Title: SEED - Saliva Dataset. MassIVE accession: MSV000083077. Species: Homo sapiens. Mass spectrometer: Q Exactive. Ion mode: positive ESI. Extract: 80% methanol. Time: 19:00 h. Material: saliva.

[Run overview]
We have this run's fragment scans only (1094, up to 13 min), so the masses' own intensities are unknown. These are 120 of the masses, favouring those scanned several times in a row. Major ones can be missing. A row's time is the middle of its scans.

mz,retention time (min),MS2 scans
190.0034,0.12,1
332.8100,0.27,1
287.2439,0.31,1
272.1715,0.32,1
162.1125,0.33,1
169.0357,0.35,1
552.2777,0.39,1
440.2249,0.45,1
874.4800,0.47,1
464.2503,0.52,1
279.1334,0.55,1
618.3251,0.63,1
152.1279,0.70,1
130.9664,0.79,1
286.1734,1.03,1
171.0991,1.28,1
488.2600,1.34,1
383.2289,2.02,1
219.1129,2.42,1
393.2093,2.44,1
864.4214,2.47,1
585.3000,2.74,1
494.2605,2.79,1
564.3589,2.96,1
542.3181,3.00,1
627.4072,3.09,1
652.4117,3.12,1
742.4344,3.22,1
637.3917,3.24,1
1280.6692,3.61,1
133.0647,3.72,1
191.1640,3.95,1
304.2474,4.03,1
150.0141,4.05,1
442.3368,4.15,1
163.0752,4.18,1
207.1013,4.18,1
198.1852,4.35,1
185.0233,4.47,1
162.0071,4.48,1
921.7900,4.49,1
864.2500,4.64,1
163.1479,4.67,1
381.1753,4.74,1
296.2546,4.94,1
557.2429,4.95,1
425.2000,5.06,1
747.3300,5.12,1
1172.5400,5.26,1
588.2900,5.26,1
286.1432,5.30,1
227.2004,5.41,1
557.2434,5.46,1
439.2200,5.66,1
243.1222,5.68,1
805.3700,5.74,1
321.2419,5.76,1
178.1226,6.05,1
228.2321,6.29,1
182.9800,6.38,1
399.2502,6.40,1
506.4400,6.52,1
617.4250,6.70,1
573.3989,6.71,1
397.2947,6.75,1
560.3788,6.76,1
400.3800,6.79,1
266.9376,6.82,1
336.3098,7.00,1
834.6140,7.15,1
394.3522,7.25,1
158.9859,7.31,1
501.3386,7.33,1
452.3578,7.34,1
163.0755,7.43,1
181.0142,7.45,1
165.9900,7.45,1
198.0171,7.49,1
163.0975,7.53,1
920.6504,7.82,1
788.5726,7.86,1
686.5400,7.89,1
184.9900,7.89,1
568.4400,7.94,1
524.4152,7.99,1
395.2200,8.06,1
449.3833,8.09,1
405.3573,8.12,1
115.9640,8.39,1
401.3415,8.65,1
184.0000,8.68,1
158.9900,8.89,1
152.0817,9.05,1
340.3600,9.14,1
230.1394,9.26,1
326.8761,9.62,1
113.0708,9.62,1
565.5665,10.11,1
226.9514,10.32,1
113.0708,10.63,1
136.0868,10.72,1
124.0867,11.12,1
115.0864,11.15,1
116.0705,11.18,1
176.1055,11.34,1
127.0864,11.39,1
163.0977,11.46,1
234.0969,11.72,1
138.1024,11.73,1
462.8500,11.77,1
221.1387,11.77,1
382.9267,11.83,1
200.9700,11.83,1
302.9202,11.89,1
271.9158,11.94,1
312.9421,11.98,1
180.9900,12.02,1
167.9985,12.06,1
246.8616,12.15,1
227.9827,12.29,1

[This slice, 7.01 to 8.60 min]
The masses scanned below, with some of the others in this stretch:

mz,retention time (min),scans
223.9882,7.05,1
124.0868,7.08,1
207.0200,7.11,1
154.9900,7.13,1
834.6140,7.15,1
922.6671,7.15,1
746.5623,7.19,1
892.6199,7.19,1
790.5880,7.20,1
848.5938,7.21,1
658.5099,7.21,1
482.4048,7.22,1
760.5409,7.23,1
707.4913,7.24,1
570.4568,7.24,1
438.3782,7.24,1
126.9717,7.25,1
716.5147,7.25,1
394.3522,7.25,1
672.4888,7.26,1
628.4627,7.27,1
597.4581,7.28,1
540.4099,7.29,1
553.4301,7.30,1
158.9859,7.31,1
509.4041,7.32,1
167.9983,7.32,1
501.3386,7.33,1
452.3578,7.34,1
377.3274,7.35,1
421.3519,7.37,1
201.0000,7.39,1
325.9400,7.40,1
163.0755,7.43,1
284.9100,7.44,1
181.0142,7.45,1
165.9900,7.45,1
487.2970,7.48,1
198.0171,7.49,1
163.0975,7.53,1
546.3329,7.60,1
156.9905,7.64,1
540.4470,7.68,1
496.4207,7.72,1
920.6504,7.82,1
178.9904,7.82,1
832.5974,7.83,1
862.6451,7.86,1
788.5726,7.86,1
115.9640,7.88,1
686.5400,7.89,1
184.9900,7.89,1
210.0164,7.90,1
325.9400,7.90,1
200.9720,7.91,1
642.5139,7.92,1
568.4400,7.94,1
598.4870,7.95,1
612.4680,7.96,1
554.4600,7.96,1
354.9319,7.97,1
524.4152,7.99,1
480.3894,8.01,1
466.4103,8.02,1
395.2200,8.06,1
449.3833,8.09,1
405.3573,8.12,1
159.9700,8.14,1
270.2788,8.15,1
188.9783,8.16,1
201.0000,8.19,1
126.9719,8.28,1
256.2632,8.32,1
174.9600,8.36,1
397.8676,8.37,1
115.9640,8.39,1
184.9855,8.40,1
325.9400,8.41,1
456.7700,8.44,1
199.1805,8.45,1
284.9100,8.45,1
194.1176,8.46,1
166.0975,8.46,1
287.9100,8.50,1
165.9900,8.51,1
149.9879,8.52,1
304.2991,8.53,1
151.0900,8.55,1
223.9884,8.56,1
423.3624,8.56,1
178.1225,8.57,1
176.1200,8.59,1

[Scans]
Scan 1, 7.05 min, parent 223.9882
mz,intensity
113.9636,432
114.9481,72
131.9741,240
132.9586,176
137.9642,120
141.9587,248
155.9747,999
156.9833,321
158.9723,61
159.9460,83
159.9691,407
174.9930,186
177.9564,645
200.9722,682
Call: Likely inorganic or metal-containing ion.

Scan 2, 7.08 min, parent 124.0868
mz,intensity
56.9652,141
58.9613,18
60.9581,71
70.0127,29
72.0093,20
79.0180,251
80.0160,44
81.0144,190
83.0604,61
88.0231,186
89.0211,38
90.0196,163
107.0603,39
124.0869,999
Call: Best ion formula, uncertain: C6H10N3+.

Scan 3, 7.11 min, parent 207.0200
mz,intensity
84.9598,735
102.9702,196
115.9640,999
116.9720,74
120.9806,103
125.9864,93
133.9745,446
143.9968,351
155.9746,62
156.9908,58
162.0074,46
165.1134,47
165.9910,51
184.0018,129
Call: Likely inorganic or metal-containing ion.

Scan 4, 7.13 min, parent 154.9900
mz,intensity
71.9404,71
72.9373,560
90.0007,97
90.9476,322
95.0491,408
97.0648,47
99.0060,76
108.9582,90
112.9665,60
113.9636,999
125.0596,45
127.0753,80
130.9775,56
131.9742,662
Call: Likely iron adduct ion: FeC4H7N2O+.

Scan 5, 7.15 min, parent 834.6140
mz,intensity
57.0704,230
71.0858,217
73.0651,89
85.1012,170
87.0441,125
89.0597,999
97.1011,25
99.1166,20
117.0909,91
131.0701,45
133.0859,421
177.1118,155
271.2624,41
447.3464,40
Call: C41H88NO15+; most likely C41H84O15 as [M+NH4]+. No structure assigned. Class: Organooxygen compounds.
Structure candidates for C41H84O15 [M+NH4]+, most likely first:
- CCCCCCCCCCCCCOCCOCCOCCOCCOCCOCCOCCOCCOCCOCCOCCOCCOCCOCCO (28%)
- CC(C)CCCCCCCCCCOCCOCCOCCOCCOCCOCCOCCOCCOCCOCCOCCOCCOCCOCCO (6%)
- other (66%)
Assigned peaks:
- 57.0704: C4H9+
- 71.0858: C5H11+
- 73.0651: C4H9O+
- 85.1012: C6H13+
- 87.0441: C4H7O2+
- 89.0597: C4H9O2+
- 117.0909: C6H13O2+
- 131.0701: C6H11O3+
- 133.0859: C6H13O3+
- 177.1118: C8H17O4+
- 271.2624: C17H35O2+
- 447.3464: C28H47O4+

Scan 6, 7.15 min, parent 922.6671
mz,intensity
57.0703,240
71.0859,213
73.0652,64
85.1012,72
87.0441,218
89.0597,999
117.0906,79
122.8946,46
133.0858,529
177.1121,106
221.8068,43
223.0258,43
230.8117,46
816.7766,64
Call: [M+NH4]+ of C45H92O17; a weak lead is CCCCCCCCCCCCCOCCOCCOCCOCCOCCOCCOCCOCCOCCOCCOCCOCCOCCOCCOCCOCCO or something close to it.
Structure candidates for C45H92O17 [M+NH4]+, most likely first:
- CCCCCCCCCCCCCOCCOCCOCCOCCOCCOCCOCCOCCOCCOCCOCCOCCOCCOCCOCCOCCO (33%)
- CC(C)CCCCCCCCCCOCCOCCOCCOCCOCCOCCOCCOCCOCCOCCOCCOCCOCCOCCOCCOCCO (9%)
- other (58%)
Assigned peaks:
- 57.0703: C4H9+
- 71.0859: C5H11+
- 73.0652: C4H9O+
- 85.1012: C6H13+
- 87.0441: C4H7O2+
- 89.0597: C4H9O2+
- 117.0906: C6H13O2+
- 133.0858: C6H13O3+
- 177.1121: C8H17O4+

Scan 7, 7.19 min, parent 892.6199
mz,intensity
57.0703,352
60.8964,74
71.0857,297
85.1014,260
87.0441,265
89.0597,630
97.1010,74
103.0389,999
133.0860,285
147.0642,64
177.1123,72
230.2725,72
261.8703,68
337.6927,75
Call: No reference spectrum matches. No formula scored well. By mass alone: 133.0860 C6H13O3+, 103.0389 C4H7O3+, 97.1010 C7H13+, 89.0597 C4H9O2+, 87.0441 C4H7O2+, 85.1014 C6H13+, 71.0857 C5H11+, 57.0703 C4H9+.

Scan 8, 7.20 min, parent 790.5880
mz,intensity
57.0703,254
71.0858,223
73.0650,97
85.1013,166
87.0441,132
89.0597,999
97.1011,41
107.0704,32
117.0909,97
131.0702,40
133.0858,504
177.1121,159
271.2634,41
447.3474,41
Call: C39H84NO14+; most likely C39H80O14 as [M+NH4]+. No structure assigned. Class: Organooxygen compounds.
Structure candidates for C39H80O14 [M+NH4]+, most likely first:
- CCCCCCCCCCCCCOCCOCCOCCOCCOCCOCCOCCOCCOCCOCCOCCOCCOCCO (26%)
- CC(C)CCCCCCCCCCOCCOCCOCCOCCOCCOCCOCCOCCOCCOCCOCCOCCOCCO (5%)
- other (69%)
Assigned peaks:
- 57.0703: C4H9+
- 71.0858: C5H11+
- 73.0650: C4H9O+
- 85.1013: C6H13+
- 87.0441: C4H7O2+
- 89.0597: C4H9O2+
- 97.1011: C7H13+
- 117.0909: C6H13O2+
- 133.0858: C6H13O3+
- 177.1121: C8H17O4+
- 271.2634: C17H35O2+

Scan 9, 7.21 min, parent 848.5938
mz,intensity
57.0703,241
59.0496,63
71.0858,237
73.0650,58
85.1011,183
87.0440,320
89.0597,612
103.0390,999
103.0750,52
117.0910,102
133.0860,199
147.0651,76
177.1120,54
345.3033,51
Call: C41H86NO16+; most likely C41H82O16 as [M+NH4]+. No structure assigned. Class: Carboxylic acids and derivatives.
Structure candidates for C41H82O16 [M+NH4]+, most likely first:
- CCCCCCCCCCCCCOCCOCCOCCOCCOCCOCCOCCOCCOCCOCCOCCOCCOCCOCC(=O)O (in silico) (9%)
- CCCCCCCCCCCCCOC(=O)COCCOCCOCCOCCOCCOCCOCCOCCOCCOCCOCCOCCOCCO (in silico) (3%)
- other (88%)
Assigned peaks:
- 57.0703: C4H9+
- 59.0496: C3H7O+
- 71.0858: C5H11+
- 73.0650: C4H9O+
- 85.1011: C6H13+
- 87.0440: C4H7O2+
- 89.0597: C4H9O2+
- 103.0390: C4H7O3+
- 103.0750: C5H11O2+
- 117.0910: C6H13O2+
- 133.0860: C6H13O3+
- 147.0651: C6H11O4+
- 177.1120: C8H17O4+

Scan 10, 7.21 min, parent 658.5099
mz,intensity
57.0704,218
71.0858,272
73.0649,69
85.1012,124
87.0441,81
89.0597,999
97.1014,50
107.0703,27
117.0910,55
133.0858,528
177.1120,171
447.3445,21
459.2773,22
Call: [M+NH4]+ of C33H68O11; a weak lead is C13-Alcohol-10-ethoxylate, CCCCCCCCCCCCCOCCOCCOCCOCCOCCOCCOCCOCCOCCOCCO or something close to it. Class: Organooxygen compounds.
Structure candidates for C33H68O11 [M+NH4]+, most likely first:
- C13-Alcohol-10-ethoxylate, CCCCCCCCCCCCCOCCOCCOCCOCCOCCOCCOCCOCCOCCOCCO (38%)
- CC(C)CCCCCCCCCCOCCOCCOCCOCCOCCOCCOCCOCCOCCOCCO (4%)
- other (58%)
Assigned peaks:
- 57.0704: C4H9+
- 71.0858: C5H11+
- 73.0649: C4H9O+
- 85.1012: C6H13+
- 87.0441: C4H7O2+
- 89.0597: C4H9O2+
- 97.1014: C7H13+
- 117.0910: C6H13O2+
- 133.0858: C6H13O3+
- 177.1120: C8H17O4+

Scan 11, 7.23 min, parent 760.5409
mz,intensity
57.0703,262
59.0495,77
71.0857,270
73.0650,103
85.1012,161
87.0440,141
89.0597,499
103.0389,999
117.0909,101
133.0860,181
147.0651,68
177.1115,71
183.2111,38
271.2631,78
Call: [M+NH4]+ of C37H74O14; a weak lead is CCCCCCCCCCCCCOCCOCCOCCOCCOCCOCCOCCOCCOCCOCCOCCOCC(=O)O or something close to it. Class: Carboxylic acids and derivatives.
Assigned peaks:
- 57.0703: C4H9+
- 59.0495: C3H7O+
- 71.0857: C5H11+
- 73.0650: C4H9O+
- 85.1012: C6H13+
- 87.0440: C4H7O2+
- 89.0597: C4H9O2+
- 103.0389: C4H7O3+
- 117.0909: C6H13O2+
- 133.0860: C6H13O3+
- 147.0651: C6H11O4+
- 177.1115: C8H17O4+
- 271.2631: C17H35O2+

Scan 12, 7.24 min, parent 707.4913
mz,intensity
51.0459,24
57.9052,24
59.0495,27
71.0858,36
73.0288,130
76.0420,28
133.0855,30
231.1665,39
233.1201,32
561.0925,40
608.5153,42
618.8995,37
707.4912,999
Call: The ion is C35H72NaO12+. Another ion of the same compound would help confirm this.

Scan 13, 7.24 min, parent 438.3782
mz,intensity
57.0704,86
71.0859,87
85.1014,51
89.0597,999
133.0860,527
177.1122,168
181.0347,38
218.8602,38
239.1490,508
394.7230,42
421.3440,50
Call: C23H52NO6+; most likely C23H48O6 as [M+NH4]+. No structure assigned. Class: Organooxygen compounds.
Structure candidates for C23H48O6 [M+NH4]+, most likely first:
- 2-[2-[2-[2-(2-tridecoxyethoxy)ethoxy]ethoxy]ethoxy]ethanol, CCCCCCCCCCCCCOCCOCCOCCOCCOCCO (20%)
- CCCCCCCCCCCC(C)OCCOCCOCCOCCOCCO (in silico) (11%)
- other (69%)
Assigned peaks:
- 57.0704: C4H9+
- 71.0859: C5H11+
- 85.1014: C6H13+
- 239.1490: C10H23O6+

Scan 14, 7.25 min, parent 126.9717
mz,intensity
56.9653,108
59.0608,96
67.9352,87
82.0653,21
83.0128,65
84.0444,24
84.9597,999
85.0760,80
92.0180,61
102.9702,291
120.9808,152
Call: Likely inorganic or metal-containing ion.

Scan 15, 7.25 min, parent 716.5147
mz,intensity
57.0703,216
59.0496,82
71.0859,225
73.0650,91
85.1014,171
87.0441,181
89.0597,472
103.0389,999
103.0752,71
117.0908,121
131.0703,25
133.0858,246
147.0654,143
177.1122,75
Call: [M+NH4]+ of C35H70O13; a weak lead is CCCCCCCCCCCCCOCCOCCOCCOCCOCCOCCOCCOCCOCCOCCOCC(=O)O or something close to it. Class: Carboxylic acids and derivatives.
Assigned peaks:
- 57.0703: C4H9+
- 59.0496: C3H7O+
- 71.0859: C5H11+
- 73.0650: C4H9O+
- 85.1014: C6H13+
- 87.0441: C4H7O2+
- 89.0597: C4H9O2+
- 103.0389: C4H7O3+
- 103.0752: C5H11O2+
- 117.0908: C6H13O2+
- 133.0858: C6H13O3+
- 147.0654: C6H11O4+
- 177.1122: C8H17O4+

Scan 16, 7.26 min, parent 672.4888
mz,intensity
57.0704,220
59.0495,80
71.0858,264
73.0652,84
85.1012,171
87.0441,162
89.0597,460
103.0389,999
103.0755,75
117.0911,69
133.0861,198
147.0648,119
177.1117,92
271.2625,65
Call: [M+NH4]+ of C33H66O12; a weak lead is CCCCCCCCCCCCCOCCOCCOCCOCCOCCOCCOCCOCCOCCOCC(=O)O or something close to it. Class: Carboxylic acids and derivatives.
Assigned peaks:
- 57.0704: C4H9+
- 59.0495: C3H7O+
- 71.0858: C5H11+
- 73.0652: C4H9O+
- 85.1012: C6H13+
- 87.0441: C4H7O2+
- 89.0597: C4H9O2+
- 103.0389: C4H7O3+
- 103.0755: C5H11O2+
- 117.0911: C6H13O2+
- 133.0861: C6H13O3+
- 147.0648: C6H11O4+
- 177.1117: C8H17O4+
- 271.2625: C17H35O2+

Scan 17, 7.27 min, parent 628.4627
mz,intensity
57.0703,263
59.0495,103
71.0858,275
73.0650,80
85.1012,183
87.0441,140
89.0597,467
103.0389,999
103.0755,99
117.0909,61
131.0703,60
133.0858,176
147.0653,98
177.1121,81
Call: [M+NH4]+ of C31H62O11; a weak lead is CCCCCCCCCCCCCOCCOCCOCCOCCOCCOCCOCCOCCOCC(=O)O or something close to it.
Assigned peaks:
- 57.0703: C4H9+
- 59.0495: C3H7O+
- 71.0858: C5H11+
- 73.0650: C4H9O+
- 85.1012: C6H13+
- 87.0441: C4H7O2+
- 89.0597: C4H9O2+
- 103.0389: C4H7O3+
- 103.0755: C5H11O2+
- 117.0909: C6H13O2+
- 131.0703: C6H11O3+
- 133.0858: C6H13O3+
- 147.0653: C6H11O4+
- 177.1121: C8H17O4+

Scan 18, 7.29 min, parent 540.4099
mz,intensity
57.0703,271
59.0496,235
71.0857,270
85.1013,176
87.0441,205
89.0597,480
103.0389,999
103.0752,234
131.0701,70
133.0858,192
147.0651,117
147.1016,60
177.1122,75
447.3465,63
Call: [M+NH4]+ of C27H54O9; a weak lead is CCCCCCCCCCCCCOCCOCCOCCOCCOCCOCCOCC(=O)O or something close to it. Class: Carboxylic acids and derivatives.
Assigned peaks:
- 57.0703: C4H9+
- 59.0496: C3H7O+
- 71.0857: C5H11+
- 85.1013: C6H13+
- 87.0441: C4H7O2+
- 89.0597: C4H9O2+
- 103.0389: C4H7O3+
- 103.0752: C5H11O2+
- 131.0701: C6H11O3+
- 133.0858: C6H13O3+
- 147.0651: C6H11O4+
- 147.1016: C7H15O3+
- 177.1122: C8H17O4+

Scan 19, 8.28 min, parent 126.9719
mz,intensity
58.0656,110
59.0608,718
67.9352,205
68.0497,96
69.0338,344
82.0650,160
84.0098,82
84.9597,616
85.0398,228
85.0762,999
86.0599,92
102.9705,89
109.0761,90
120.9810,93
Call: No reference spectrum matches. No formula scored well.

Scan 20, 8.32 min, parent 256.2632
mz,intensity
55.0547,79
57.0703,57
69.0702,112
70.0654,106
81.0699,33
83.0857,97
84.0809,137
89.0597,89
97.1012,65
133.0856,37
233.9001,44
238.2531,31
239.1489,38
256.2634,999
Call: C16H34NO+; most likely C16H33NO as [M+H]+. No structure assigned.
Assigned peaks:
- 55.0547: C4H7+
- 57.0703: C4H9+
- 69.0702: C5H9+
- 70.0654: C4H8N+
- 81.0699: C6H9+
- 83.0857: C6H11+
- 84.0809: C5H10N+
- 97.1012: C7H13+
- 238.2531: C16H32N+ (loss of H2O)
- 256.2634: precursor

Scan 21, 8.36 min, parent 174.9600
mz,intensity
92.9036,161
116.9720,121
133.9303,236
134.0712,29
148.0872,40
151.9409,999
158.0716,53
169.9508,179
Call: Likely inorganic or metal-containing ion. A better scan would help confirm this.

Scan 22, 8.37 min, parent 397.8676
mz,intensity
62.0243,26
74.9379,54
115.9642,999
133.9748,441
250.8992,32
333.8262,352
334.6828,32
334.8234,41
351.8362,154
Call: Likely inorganic or metal-containing ion.

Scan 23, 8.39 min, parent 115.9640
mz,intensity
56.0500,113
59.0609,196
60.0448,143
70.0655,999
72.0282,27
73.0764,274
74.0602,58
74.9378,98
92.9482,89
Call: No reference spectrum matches. No formula scored well.

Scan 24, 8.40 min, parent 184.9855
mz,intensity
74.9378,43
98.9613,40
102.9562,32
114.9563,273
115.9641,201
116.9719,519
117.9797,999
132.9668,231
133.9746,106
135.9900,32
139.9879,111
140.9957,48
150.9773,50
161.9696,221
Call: Likely inorganic or metal-containing ion.

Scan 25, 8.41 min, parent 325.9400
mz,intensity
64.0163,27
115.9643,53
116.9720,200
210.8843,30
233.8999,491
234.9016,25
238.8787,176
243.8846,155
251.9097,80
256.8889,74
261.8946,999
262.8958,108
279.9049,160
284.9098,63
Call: Likely inorganic or metal-containing ion.

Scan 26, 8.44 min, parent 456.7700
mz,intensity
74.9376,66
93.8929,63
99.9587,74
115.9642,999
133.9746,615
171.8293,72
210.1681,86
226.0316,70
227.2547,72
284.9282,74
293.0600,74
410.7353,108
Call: Likely inorganic or metal-containing ion. A better scan would help confirm this.

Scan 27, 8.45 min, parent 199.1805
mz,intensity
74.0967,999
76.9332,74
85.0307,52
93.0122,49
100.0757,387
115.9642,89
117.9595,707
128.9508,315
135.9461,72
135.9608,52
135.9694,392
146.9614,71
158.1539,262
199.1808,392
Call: C11H23N2O+; most likely C11H22N2O as [M+H]+. No structure assigned. Class: Organic carbonic acids and derivatives. A better scan would help confirm this.
Structure candidates for C11H22N2O [M+H]+, most likely first:
- 3-cyclohexyl-1,1-diethylurea, CCN(CC)C(=O)NC1CCCCC1 (31%)
- other (69%)
Assigned peaks:
- 74.0967: C4H12N+
- 100.0757: C5H10NO+ (loss of C6H13N)
- 158.1539: C9H20NO+ (loss of C2H3N)
- 199.1808: precursor

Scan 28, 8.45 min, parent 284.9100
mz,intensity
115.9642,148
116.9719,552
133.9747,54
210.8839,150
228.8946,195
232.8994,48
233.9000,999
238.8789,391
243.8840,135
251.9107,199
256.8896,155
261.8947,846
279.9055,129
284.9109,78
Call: Likely inorganic or metal-containing ion.

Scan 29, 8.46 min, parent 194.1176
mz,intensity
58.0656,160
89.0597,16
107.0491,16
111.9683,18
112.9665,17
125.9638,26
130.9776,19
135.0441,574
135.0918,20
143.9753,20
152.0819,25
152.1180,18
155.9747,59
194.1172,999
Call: The ion is C11H16NO2+. A better scan would help confirm this.
Assigned peaks:
- 58.0656: C3H8N+
- 135.0441: C8H7O2+ (loss of C3H9N)
- 194.1172: precursor

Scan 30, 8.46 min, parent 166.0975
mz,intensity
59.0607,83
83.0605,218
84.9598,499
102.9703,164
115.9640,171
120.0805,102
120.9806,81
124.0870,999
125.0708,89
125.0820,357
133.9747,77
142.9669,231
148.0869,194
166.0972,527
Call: Best ion formula, uncertain: C8H12N3O+.

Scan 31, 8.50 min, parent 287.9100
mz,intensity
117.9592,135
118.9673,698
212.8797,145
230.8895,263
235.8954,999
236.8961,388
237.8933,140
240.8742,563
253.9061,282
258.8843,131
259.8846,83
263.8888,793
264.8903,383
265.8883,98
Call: Likely inorganic or metal-containing ion.

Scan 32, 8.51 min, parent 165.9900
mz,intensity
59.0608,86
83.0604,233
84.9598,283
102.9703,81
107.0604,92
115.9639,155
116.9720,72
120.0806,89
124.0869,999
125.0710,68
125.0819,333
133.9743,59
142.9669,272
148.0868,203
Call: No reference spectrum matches. No formula scored well.

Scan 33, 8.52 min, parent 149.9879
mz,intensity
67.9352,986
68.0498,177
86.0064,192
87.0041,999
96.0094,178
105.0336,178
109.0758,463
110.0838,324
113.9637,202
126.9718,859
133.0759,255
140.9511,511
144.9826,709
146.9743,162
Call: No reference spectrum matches. No formula scored well.

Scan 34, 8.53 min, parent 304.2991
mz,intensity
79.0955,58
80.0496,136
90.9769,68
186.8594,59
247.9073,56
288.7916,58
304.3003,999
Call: The ion is C21H38N+.

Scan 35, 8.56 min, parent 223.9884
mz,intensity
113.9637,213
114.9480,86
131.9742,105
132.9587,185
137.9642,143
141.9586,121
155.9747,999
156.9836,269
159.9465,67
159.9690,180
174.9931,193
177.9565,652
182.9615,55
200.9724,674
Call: Likely inorganic or metal-containing ion.

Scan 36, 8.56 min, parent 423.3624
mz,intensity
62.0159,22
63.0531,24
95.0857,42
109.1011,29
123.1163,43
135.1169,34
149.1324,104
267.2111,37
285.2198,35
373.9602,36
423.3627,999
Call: Best ion formula, uncertain: C30H47O+.
Structure candidates for C30H46O [M+H]+, most likely first:
- C=C=CC(=O)CCC(C)=CCCC(C)=CCCC=C(C)CCC=C(C)CCC=C(C)C (13%)
- CC(C)=CCCC(C)=CCCC(C)=CCCC(C)=CCCC(C)=CCCc1ccco1 (4%)
- C#CC=CCCC(C)=CCCC(C)=CCCC=C(C)CCC=C(C)CCC1OC1(C)C (4%)
- other (79%)
Assigned peaks:
- 95.0857: C7H11+
- 109.1011: C8H13+
- 123.1163: C9H15+
- 135.1169: C10H15+
- 149.1324: C11H17+
- 267.2111: C20H27+
- 423.3627: precursor

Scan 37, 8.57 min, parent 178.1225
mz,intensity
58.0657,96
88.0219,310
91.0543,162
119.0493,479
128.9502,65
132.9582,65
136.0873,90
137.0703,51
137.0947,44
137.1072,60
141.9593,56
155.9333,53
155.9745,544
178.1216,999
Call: The ion is C11H16NO+.

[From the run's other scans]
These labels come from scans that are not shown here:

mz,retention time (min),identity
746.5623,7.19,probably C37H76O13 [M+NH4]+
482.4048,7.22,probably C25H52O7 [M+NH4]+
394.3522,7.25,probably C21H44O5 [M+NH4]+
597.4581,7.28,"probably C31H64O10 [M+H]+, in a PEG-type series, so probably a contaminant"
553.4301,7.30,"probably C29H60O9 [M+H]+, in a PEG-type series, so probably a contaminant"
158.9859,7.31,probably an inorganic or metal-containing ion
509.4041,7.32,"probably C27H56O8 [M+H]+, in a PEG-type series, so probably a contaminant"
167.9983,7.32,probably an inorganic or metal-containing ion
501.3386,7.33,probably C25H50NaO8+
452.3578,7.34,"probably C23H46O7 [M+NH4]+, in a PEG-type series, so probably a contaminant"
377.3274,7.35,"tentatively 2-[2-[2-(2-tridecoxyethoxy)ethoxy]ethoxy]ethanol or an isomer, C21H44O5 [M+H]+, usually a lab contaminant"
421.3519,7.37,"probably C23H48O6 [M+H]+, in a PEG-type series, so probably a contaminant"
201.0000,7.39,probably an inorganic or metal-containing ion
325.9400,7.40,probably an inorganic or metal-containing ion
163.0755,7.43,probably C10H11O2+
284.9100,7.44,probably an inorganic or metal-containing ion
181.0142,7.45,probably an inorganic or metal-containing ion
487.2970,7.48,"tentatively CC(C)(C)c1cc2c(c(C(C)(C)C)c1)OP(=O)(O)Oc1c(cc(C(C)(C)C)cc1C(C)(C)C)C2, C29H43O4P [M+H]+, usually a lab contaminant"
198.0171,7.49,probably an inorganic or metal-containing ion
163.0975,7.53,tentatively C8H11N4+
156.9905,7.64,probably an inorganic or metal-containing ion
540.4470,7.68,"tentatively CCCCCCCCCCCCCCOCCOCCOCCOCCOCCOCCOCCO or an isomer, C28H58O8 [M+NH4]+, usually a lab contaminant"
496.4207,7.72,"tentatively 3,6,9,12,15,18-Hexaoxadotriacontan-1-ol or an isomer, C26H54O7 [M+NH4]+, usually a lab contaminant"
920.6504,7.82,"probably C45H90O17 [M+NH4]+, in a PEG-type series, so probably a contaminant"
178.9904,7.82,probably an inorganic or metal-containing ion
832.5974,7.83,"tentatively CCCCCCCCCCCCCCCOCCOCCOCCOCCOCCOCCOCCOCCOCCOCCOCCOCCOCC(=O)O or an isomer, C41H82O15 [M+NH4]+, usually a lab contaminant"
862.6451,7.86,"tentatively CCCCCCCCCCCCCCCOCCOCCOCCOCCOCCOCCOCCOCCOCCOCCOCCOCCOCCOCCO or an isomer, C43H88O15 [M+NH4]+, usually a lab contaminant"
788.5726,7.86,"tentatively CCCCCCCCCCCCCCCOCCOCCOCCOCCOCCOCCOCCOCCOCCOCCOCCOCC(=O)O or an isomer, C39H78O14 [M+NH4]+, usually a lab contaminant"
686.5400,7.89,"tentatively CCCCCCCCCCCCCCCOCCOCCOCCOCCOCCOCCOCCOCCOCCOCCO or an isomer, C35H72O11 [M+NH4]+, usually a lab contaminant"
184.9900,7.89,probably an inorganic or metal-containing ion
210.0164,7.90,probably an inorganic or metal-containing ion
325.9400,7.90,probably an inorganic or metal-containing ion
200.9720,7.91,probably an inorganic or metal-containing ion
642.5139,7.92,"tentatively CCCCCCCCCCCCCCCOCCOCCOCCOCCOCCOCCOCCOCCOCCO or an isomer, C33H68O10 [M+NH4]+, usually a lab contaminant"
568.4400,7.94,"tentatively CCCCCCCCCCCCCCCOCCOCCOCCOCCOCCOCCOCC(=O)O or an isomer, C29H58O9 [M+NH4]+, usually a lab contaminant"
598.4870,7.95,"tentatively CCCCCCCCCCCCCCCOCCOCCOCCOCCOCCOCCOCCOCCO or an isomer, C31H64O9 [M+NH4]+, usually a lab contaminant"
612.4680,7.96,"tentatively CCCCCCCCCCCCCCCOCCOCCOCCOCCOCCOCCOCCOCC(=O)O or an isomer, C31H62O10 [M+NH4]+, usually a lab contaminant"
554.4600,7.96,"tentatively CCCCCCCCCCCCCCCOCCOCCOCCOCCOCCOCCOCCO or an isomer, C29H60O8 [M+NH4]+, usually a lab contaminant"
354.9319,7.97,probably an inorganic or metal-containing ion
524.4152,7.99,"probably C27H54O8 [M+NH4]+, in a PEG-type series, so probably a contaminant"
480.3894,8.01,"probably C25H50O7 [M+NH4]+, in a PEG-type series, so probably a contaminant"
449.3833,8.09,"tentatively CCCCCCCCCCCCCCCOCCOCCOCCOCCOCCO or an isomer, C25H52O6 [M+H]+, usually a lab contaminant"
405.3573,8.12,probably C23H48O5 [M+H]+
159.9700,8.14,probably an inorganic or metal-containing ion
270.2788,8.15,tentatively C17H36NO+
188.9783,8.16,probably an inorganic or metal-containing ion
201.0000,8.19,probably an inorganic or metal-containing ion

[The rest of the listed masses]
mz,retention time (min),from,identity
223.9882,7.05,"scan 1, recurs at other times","probably an inorganic or metal-containing ion (perhaps background, or a peak's tail)"
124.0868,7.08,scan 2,tentatively C6H10N3+
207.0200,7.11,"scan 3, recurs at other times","probably an inorganic or metal-containing ion (perhaps background, or a peak's tail)"
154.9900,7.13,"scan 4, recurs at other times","probably an iron adduct ion (perhaps background, or a peak's tail)"
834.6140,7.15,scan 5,probably C41H84O15 [M+NH4]+
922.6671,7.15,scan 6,"tentatively CCCCCCCCCCCCCOCCOCCOCCOCCOCCOCCOCCOCCOCCOCCOCCOCCOCCOCCOCCOCCO or an isomer, C45H92O17 [M+NH4]+, usually a lab contaminant"
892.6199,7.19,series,"probably a PEG-type polymer or detergent, in a series 44.026 Da apart in neutral mass"
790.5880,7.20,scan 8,probably C39H80O14 [M+NH4]+
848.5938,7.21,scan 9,"probably C41H82O16 [M+NH4]+, in a PEG-type series, so probably a contaminant"
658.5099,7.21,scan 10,"tentatively C13-Alcohol-10-ethoxylate or an isomer, C33H68O11 [M+NH4]+, usually a lab contaminant"
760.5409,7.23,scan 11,"tentatively CCCCCCCCCCCCCOCCOCCOCCOCCOCCOCCOCCOCCOCCOCCOCCOCC(=O)O or an isomer, C37H74O14 [M+NH4]+, usually a lab contaminant"
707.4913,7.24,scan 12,probably C35H72NaO12+
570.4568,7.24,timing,"probably [M+NH4]+ of the molecule that gives 553.4301 (C29H60O9), in a PEG-type series, so probably a contaminant"
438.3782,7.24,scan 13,probably C23H48O6 [M+NH4]+
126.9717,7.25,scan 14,probably an inorganic or metal-containing ion
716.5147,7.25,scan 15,"tentatively CCCCCCCCCCCCCOCCOCCOCCOCCOCCOCCOCCOCCOCCOCCOCC(=O)O or an isomer, C35H70O13 [M+NH4]+, usually a lab contaminant"
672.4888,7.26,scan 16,"tentatively CCCCCCCCCCCCCOCCOCCOCCOCCOCCOCCOCCOCCOCCOCC(=O)O or an isomer, C33H66O12 [M+NH4]+, usually a lab contaminant"
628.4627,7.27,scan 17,"tentatively CCCCCCCCCCCCCOCCOCCOCCOCCOCCOCCOCCOCCOCC(=O)O or an isomer, C31H62O11 [M+NH4]+, usually a lab contaminant"
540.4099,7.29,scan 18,"tentatively CCCCCCCCCCCCCOCCOCCOCCOCCOCCOCCOCC(=O)O or an isomer, C27H54O9 [M+NH4]+, usually a lab contaminant"
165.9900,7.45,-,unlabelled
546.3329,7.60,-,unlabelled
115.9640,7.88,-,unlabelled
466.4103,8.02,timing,"probably [M+NH4]+ of the molecule that gives 449.3833 (tentatively CCCCCCCCCCCCCCCOCCOCCOCCOCCOCCO or an isomer), usually a lab contaminant"
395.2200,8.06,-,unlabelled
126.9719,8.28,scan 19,unlabelled
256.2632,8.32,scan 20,probably C16H33NO [M+H]+
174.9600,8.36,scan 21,probably an inorganic or metal-containing ion
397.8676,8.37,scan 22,probably an inorganic or metal-containing ion
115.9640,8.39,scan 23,unlabelled
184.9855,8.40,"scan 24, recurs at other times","probably an inorganic or metal-containing ion (perhaps background, or a peak's tail)"
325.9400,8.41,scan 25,probably an inorganic or metal-containing ion
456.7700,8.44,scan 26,probably an inorganic or metal-containing ion
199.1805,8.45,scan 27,probably C11H22N2O [M+H]+
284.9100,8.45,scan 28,probably an inorganic or metal-containing ion
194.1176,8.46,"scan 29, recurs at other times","probably C11H16NO2+ (perhaps background, or a peak's tail)"
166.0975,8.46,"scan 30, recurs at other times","tentatively C8H12N3O+ (perhaps background, or a peak's tail)"
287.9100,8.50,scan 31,probably an inorganic or metal-containing ion
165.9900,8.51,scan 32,unlabelled
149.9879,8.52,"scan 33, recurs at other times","unlabelled (perhaps background, or a peak's tail)"
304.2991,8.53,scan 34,probably C21H38N+
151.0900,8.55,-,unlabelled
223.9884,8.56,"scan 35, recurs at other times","probably an inorganic or metal-containing ion (perhaps background, or a peak's tail)"
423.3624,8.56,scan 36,tentatively C30H47O+
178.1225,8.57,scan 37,probably C11H16NO+
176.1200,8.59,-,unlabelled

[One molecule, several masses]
- At 7.30 min, 2 masses probably come from one molecule, C29H60O9, in a PEG-type series, so probably a contaminant: 553.4301 [M+H]+ and 570.4568 [M+NH4]+.
- At 8.09 min, 2 masses probably come from one molecule, tentatively CCCCCCCCCCCCCCCOCCOCCOCCOCCOCCO or an isomer (C25H52O6), usually a lab contaminant: 449.3833 [M+H]+ and 466.4103 [M+NH4]+.